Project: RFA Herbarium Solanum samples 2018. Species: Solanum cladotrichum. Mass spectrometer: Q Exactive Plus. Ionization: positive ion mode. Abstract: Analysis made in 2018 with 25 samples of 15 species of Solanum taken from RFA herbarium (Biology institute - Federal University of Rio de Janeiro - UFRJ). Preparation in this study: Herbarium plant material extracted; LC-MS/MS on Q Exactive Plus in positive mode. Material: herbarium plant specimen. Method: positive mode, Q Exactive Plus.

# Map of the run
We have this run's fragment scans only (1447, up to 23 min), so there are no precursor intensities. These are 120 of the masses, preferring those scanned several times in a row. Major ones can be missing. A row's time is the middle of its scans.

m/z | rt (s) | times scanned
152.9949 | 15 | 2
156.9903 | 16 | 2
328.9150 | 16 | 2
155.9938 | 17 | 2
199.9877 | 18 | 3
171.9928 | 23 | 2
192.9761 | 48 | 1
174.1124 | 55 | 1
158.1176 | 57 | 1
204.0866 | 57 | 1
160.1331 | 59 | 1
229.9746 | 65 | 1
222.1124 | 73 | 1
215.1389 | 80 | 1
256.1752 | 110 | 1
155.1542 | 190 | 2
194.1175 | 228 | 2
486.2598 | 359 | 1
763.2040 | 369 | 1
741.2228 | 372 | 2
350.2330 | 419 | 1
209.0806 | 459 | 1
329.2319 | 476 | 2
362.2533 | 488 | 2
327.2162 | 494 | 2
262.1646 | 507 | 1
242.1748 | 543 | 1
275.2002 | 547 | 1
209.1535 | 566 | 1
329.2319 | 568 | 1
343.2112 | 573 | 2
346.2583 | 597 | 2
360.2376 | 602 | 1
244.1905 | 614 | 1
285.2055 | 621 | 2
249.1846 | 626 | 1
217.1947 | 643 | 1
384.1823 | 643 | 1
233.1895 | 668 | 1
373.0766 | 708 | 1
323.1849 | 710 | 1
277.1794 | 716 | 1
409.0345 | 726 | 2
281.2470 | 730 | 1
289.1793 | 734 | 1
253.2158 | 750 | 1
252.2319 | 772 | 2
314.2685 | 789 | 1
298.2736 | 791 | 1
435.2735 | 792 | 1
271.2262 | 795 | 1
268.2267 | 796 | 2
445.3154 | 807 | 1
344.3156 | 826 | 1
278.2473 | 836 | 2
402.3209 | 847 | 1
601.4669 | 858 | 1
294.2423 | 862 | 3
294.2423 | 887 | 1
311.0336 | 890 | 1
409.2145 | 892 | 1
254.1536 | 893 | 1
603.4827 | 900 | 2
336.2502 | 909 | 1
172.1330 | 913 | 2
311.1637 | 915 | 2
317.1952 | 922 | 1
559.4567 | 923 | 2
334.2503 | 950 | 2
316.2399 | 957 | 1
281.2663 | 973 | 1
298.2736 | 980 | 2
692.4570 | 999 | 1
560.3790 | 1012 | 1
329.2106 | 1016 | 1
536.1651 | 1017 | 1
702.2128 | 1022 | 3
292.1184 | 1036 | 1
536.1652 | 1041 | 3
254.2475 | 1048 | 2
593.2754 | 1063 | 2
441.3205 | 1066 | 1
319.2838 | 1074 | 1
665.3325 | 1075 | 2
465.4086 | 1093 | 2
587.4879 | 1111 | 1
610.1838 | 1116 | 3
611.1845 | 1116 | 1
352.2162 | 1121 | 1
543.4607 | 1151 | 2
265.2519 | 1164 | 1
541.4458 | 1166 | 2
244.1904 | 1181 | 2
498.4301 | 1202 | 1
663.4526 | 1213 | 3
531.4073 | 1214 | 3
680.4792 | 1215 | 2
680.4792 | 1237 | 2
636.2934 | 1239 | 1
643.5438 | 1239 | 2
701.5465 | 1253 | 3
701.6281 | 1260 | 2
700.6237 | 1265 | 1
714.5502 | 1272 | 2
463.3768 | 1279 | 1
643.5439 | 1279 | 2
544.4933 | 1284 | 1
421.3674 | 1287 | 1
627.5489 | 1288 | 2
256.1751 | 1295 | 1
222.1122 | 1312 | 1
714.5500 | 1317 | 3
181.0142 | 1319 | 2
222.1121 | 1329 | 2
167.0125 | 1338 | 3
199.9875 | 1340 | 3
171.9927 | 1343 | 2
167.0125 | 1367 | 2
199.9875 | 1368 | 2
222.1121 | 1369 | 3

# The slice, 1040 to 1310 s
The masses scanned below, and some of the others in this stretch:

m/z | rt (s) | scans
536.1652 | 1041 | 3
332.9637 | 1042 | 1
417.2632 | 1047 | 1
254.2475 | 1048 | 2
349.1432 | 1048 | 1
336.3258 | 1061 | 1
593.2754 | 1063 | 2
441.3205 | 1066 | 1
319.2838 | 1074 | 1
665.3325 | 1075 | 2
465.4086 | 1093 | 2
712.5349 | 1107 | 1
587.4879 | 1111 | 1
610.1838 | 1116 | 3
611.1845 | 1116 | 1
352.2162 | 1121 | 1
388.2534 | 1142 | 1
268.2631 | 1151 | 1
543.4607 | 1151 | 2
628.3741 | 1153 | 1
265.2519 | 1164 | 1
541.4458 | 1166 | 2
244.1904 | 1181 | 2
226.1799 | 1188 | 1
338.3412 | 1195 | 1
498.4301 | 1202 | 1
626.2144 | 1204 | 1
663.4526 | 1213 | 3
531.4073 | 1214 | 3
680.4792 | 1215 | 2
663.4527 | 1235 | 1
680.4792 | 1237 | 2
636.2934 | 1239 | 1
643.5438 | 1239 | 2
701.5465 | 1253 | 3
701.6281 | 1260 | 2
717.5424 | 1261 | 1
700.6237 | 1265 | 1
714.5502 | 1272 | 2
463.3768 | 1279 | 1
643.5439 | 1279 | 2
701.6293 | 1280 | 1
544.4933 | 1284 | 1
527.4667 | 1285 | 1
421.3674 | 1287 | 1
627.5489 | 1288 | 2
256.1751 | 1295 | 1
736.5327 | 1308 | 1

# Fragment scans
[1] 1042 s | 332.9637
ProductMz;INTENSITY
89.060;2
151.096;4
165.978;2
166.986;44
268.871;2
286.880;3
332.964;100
Reads as inorganic or metal-containing ion. (p = 0.80)

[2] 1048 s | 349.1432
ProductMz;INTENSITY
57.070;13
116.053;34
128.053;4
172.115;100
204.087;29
No confident match or formula.

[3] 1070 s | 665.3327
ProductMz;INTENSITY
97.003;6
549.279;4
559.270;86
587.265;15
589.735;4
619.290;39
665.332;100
Likely formula C39H44N4O6 ([M+H]+, ion C39H45N4O6+). (p = 0.82).
Annotated peaks: 97.003 C3HN2O2+; 559.270 C35H35N4O3+; 587.265 C36H35N4O4+; 619.290 C37H39N4O5+; 665.332 C39H45N4O6+ (precursor)

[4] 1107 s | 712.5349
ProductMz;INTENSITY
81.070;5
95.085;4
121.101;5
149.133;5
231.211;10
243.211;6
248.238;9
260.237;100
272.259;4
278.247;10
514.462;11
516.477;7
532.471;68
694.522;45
A weak lead: HexCer 34:3;O3, C40H73NO9, [M+H]+. (p = 0.66).
Annotated peaks: 81.070 C6H9+; 95.085 C7H11+; 121.101 C9H13+; 149.133 C11H17+; 231.211 C17H27+; 243.211 C18H27+; 260.237 C18H30N+; 272.259 C16H34NO2+; 278.247 C18H32NO+; 514.462 C34H60NO2+; 516.477 C34H62NO2+; 532.471 C34H62NO3+

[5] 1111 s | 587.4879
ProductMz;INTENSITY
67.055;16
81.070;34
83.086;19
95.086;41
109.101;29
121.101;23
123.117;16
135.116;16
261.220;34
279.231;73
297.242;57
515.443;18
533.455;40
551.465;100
Likely formula C34H66O7 ([M+H]+, ion C34H67O7+). (p = 0.77).
Annotated peaks: 67.055 C5H7+; 81.070 C6H9+; 83.086 C6H11+; 95.086 C7H11+; 109.101 C8H13+; 121.101 C9H13+; 123.117 C9H15+; 135.116 C10H15+; 261.220 C18H29O+; 279.231 C18H31O2+; 297.242 C18H33O3+; 533.455 C34H61O4+; 551.465 C34H63O5+

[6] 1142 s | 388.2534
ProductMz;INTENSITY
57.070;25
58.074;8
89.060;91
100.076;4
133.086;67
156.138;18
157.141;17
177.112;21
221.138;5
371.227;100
Likely Octaethylene glycol, OCCOCCOCCOCCOCCOCCOCCOCCO (C16H34O9, [M+NH4]+). (p = 0.90). Class: Organooxygen compounds.
Annotated peaks: 57.070 C4H9+; 89.060 C4H9O2+ (piece *CCOCCO); 133.086 C6H13O3+ (piece *CCOCCOCCO); 156.138 C9H18NO+; 177.112 C8H17O4+ (piece *CCOCCOCCOCCO); 371.227 C16H35O9+
Chance of each structure for C16H34O9 [M+NH4]+: Octaethylene glycol, OCCOCCOCCOCCOCCOCCOCCOCCO, p=90%; something else, p=10%

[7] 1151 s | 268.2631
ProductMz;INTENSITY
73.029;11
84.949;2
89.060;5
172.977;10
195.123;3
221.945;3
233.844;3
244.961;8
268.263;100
No annotation.

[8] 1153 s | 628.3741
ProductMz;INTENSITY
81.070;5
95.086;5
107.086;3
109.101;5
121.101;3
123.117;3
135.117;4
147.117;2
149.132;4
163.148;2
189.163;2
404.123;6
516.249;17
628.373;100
Likely Bemotrizinol, CCCCC(CC)COc1ccc(-c2nc(-c3ccc(OC)cc3)nc(-c3ccc(OCC(CC)CCCC)cc3O)n2)c(O)c1 (C38H49N3O5, [M+H]+). (p = 0.71).
Annotated peaks: 81.070 C6H9+; 95.086 C7H11+; 107.086 C8H11+; 109.101 C8H13+; 121.101 C9H13+; 123.117 C9H15+; 135.117 C10H15+; 147.117 C11H15+; 149.132 C11H17+; 163.148 C12H19+; 189.163 C14H21+; 404.123 C22H18N3O5+; 516.249 C30H34N3O5+; 628.373 C38H50N3O5+ (precursor)
Chance of each structure for C38H49N3O5 [M+H]+: Bemotrizinol, CCCCC(CC)COc1ccc(-c2nc(-c3ccc(OC)cc3)nc(-c3ccc(OCC(CC)CCCC)cc3O)n2)c(O)c1, p=71%; something else, p=29%

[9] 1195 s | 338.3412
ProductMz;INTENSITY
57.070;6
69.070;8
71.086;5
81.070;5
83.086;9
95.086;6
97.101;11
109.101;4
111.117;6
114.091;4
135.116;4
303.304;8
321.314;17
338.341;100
Likely formula C22H43NO ([M+H]+, ion C22H44NO+). (p = 0.96).
Annotated peaks: 57.070 C4H9+; 69.070 C5H9+; 71.086 C5H11+; 81.070 C6H9+; 83.086 C6H11+; 95.086 C7H11+; 97.101 C7H13+; 109.101 C8H13+; 111.117 C8H15+; 114.091 C6H12NO+; 135.116 C10H15+; 303.304 C22H39+; 321.314 C22H41O+; 338.341 C22H44NO+ (precursor)

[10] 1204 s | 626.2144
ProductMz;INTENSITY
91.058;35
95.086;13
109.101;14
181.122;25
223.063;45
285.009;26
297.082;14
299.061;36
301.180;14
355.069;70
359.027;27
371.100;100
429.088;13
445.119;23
Reads as siloxane background ion. (p = 0.95)

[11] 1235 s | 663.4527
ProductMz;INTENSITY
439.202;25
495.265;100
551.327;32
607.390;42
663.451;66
[M+H]+ of Tris(2,4-di-tert-butylphenyl)phosphate (C42H63O4P); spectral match. CC(C)(C)c1ccc(OP(=O)(Oc2ccc(C(C)(C)C)cc2C(C)(C)C)Oc2ccc(C(C)(C)C)cc2C(C)(C)C)c(C(C)(C)C)c1.
Annotated peaks: 439.202 C26H32O4P+; 495.265 C30H40O4P+; 551.327 C34H48O4P+; 607.390 C38H56O4P+; 663.451 C42H64O4P+ (precursor)

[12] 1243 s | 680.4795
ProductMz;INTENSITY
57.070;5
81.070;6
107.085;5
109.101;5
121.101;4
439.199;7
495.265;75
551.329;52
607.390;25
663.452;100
Appears at about the same time as scan 11, and together they fit one molecule, C42H63O4P, as [M+H]+ there and [M+NH4]+ here. Likely Tris(2,4-di-tert-butylphenyl)phosphate, CC(C)(C)c1ccc(OP(=O)(Oc2ccc(C(C)(C)C)cc2C(C)(C)C)Oc2ccc(C(C)(C)C)cc2C(C)(C)C)c(C(C)(C)C)c1 (C42H63O4P, [M+NH4]+). (p = 0.71). Class: Organic phosphoric acids and derivatives.
Annotated peaks: 57.070 C4H9+ (piece *C(C)(C)C); 81.070 C6H9+; 107.085 C8H11+; 109.101 C8H13+; 121.101 C9H13+; 495.265 C30H40O4P+; 551.329 C34H48O4P+; 607.390 C38H56O4P+; 663.452 C42H64O4P+
Chance of each structure for C42H63O4P [M+NH4]+: Tris(2,4-di-tert-butylphenyl)phosphate, CC(C)(C)c1ccc(OP(=O)(Oc2ccc(C(C)(C)C)cc2C(C)(C)C)Oc2ccc(C(C)(C)C)cc2C(C)(C)C)c(C(C)(C)C)c1, p=71%; tris(3,5-ditert-butylphenyl) phosphate, CC(C)(C)c1cc(OP(=O)(Oc2cc(C(C)(C)C)cc(C(C)(C)C)c2)Oc2cc(C(C)(C)C)cc(C(C)(C)C)c2)cc(C(C)(C)C)c1, p=4%; something else, p=25%

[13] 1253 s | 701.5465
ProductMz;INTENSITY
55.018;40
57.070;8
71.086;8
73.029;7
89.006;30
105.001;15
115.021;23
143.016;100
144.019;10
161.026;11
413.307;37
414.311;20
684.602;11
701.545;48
By mass alone: 71.086 C5H11+.

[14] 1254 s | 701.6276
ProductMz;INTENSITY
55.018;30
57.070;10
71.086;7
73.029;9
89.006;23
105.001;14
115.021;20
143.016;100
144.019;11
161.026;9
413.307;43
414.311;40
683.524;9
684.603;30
Neutral losses: NH3 to 684.603. By mass alone: 73.029 C3H5O2+, 71.086 C5H11+.

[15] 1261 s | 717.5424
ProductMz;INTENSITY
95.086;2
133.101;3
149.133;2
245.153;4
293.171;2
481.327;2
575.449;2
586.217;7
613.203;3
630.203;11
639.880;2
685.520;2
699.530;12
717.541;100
By mass alone: 149.133 C11H17+, 133.101 C10H13+, 95.086 C7H11+.

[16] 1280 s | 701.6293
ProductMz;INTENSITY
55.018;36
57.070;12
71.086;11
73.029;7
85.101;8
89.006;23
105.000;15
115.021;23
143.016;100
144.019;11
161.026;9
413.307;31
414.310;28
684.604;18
Neutral losses: NH3 to 684.604. By mass alone: 85.101 C6H13+, 73.029 C3H5O2+.

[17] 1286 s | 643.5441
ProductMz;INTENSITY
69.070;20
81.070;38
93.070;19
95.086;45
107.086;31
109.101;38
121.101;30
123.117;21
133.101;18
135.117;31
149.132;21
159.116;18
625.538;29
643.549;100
Candidate ion formulas, none certain: C45H71O2+ 0.69. Under C45H71O2+: peaks explained: 159.116 C12H15+, 149.132 C11H17+, 135.117 C10H15+, 133.101 C10H13+, 123.117 C9H15+, 121.101 C9H13+, 109.101 C8H13+, 107.086 C8H11+, 95.086 C7H11+, 93.070 C7H9+, 81.070 C6H9+, 69.070 C5H9+.

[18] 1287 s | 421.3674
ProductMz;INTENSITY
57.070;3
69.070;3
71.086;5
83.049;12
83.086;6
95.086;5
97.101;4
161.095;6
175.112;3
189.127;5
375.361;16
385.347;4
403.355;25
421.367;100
The ion is C27H49O3+. (p = 0.99).
Annotated peaks: 57.070 C4H9+; 69.070 C5H9+; 71.086 C5H11+; 83.049 C5H7O+; 83.086 C6H11+; 95.086 C7H11+; 97.101 C7H13+; 161.095 C11H13O+; 175.112 C12H15O+; 189.127 C13H17O+; 375.361 C26H47O+; 385.347 C27H45O+; 421.367 C27H49O3+ (precursor)

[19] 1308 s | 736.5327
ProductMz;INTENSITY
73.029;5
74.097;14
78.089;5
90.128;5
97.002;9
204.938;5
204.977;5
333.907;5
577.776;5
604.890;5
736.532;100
The ion is C40H75NNaO9+. Another ion of the same compound would help confirm this.

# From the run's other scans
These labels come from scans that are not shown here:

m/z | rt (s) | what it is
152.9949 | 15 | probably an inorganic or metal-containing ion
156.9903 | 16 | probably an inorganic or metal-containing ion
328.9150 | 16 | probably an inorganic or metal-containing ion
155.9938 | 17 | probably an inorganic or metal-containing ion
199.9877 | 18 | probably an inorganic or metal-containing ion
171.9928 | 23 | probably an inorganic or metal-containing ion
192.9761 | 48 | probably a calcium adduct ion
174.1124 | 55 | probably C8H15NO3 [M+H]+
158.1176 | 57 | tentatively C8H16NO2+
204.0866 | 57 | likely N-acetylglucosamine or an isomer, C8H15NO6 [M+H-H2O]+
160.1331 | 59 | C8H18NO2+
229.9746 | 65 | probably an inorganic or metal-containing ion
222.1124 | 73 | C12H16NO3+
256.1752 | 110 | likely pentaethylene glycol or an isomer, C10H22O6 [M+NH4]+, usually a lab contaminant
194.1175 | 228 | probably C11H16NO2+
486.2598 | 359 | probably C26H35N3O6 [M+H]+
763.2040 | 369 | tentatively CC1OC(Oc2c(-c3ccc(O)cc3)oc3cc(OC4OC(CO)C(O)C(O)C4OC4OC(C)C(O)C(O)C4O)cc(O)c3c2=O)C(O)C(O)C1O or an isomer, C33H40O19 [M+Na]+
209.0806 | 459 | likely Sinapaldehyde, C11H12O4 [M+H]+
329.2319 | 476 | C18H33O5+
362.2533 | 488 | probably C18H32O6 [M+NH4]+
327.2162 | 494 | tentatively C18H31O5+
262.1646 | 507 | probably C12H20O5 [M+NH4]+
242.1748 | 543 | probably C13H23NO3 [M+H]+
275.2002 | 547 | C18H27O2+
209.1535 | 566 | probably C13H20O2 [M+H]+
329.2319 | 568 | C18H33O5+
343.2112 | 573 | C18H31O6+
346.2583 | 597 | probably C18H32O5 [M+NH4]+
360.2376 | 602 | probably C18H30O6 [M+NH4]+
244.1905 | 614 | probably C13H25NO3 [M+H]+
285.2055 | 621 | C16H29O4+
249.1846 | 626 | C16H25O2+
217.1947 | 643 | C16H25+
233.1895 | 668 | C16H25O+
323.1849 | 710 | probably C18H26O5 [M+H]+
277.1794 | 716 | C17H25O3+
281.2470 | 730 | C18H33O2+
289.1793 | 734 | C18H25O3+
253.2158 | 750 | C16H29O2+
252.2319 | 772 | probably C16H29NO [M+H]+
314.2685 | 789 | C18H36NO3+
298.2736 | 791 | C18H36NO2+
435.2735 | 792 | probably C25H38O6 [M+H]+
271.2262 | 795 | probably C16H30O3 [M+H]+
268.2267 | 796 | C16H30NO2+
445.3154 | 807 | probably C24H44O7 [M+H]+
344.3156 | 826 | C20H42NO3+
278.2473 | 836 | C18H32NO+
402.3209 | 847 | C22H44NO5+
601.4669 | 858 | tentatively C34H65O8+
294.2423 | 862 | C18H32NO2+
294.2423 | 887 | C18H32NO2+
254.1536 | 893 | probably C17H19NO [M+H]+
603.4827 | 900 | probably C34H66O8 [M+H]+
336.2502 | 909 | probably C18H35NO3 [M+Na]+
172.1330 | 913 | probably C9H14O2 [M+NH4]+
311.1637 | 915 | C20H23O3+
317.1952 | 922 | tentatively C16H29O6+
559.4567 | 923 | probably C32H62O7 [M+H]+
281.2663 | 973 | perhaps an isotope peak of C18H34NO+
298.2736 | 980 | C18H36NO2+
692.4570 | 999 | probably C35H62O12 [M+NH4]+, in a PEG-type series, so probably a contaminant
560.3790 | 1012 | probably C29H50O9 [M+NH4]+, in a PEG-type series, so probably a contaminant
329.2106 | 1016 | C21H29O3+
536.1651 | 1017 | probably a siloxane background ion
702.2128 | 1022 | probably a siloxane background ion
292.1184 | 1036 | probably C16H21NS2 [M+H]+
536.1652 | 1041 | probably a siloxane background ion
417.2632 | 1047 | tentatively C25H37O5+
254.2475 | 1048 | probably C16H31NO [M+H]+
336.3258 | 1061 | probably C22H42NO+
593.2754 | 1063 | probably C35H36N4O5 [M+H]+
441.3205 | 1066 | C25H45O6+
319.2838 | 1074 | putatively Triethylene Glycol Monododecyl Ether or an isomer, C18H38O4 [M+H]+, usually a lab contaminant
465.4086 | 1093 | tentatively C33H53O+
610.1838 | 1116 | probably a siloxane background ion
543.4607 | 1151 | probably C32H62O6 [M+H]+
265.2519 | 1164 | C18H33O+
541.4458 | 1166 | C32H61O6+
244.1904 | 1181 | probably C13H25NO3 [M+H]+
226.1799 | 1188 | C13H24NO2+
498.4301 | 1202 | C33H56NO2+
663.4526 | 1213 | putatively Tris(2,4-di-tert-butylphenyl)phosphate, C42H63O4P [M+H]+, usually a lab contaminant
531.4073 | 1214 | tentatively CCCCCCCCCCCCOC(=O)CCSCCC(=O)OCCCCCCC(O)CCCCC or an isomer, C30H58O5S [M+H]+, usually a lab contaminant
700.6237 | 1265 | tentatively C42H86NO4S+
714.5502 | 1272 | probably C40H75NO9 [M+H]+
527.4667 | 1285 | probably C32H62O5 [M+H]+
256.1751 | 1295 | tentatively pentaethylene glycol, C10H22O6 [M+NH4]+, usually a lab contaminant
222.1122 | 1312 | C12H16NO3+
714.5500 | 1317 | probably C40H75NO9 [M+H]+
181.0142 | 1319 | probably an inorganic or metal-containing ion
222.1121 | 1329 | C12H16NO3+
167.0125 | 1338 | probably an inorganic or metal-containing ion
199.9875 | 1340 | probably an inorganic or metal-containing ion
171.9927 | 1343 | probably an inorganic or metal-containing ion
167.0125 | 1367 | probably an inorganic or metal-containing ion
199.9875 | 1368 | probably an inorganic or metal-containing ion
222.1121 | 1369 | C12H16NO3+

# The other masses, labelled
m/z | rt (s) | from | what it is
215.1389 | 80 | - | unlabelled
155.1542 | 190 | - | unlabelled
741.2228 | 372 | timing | probably [M+H]+ of the molecule that gives 763.2040 (C33H40O19)
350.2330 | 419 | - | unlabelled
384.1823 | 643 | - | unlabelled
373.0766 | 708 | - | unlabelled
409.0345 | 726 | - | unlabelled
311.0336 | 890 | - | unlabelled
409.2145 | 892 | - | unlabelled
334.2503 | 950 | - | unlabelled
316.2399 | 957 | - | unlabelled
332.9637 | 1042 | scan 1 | probably an inorganic or metal-containing ion
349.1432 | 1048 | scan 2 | unlabelled
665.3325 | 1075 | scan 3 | probably C39H44N4O6 [M+H]+
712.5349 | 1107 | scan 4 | tentatively HexCer 34:3;O3, C40H73NO9 [M+H]+
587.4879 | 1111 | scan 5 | probably C34H66O7 [M+H]+
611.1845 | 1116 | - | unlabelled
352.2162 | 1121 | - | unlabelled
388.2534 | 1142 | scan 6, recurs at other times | likely Octaethylene glycol, C16H34O9 [M+NH4]+, usually a lab contaminant (perhaps background, or a peak's tail)
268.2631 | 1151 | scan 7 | unlabelled
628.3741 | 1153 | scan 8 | likely Bemotrizinol, C38H49N3O5 [M+H]+, usually a lab contaminant
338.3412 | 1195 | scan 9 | probably C22H43NO [M+H]+
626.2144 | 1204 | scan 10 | probably a siloxane background ion
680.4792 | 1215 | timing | probably [M+NH4]+ of the molecule that gives 663.4526 (putatively Tris(2,4-di-tert-butylphenyl)phosphate), usually a lab contaminant
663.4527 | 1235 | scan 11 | putatively Tris(2,4-di-tert-butylphenyl)phosphate, C42H63O4P [M+H]+, usually a lab contaminant
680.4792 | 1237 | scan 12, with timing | probably [M+NH4]+ of the molecule that gives 663.4527 (putatively Tris(2,4-di-tert-butylphenyl)phosphate), usually a lab contaminant
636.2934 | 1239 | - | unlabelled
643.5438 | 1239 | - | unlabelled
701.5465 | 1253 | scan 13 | unlabelled
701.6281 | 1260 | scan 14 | unlabelled
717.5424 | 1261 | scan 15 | unlabelled
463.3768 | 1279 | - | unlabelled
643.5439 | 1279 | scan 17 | unlabelled
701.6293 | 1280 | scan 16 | unlabelled
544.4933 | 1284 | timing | probably [M+NH4]+ of the molecule that gives 527.4667 (C32H62O5)
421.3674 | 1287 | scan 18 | C27H49O3+
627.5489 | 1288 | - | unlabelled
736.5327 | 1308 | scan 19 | probably C40H75NNaO9+

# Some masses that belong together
- At 369 s, 2 masses probably come from one molecule, tentatively CC1OC(Oc2c(-c3ccc(O)cc3)oc3cc(OC4OC(CO)C(O)C(O)C4OC4OC(C)C(O)C(O)C4O)cc(O)c3c2=O)C(O)C(O)C1O or an isomer (C33H40O19): 763.2040 [M+Na]+ and 741.2228 [M+H]+.
- At 1213 s, 2 masses probably come from one molecule, putatively Tris(2,4-di-tert-butylphenyl)phosphate (C42H63O4P), usually a lab contaminant: 663.4526 [M+H]+ and 680.4792 [M+NH4]+.
- At 1235 s, 2 masses probably come from one molecule, putatively Tris(2,4-di-tert-butylphenyl)phosphate (C42H63O4P), usually a lab contaminant: 663.4527 [M+H]+ and 680.4792 [M+NH4]+.
- At 1285 s, 2 masses probably come from one molecule, C32H62O5: 527.4667 [M+H]+ and 544.4933 [M+NH4]+.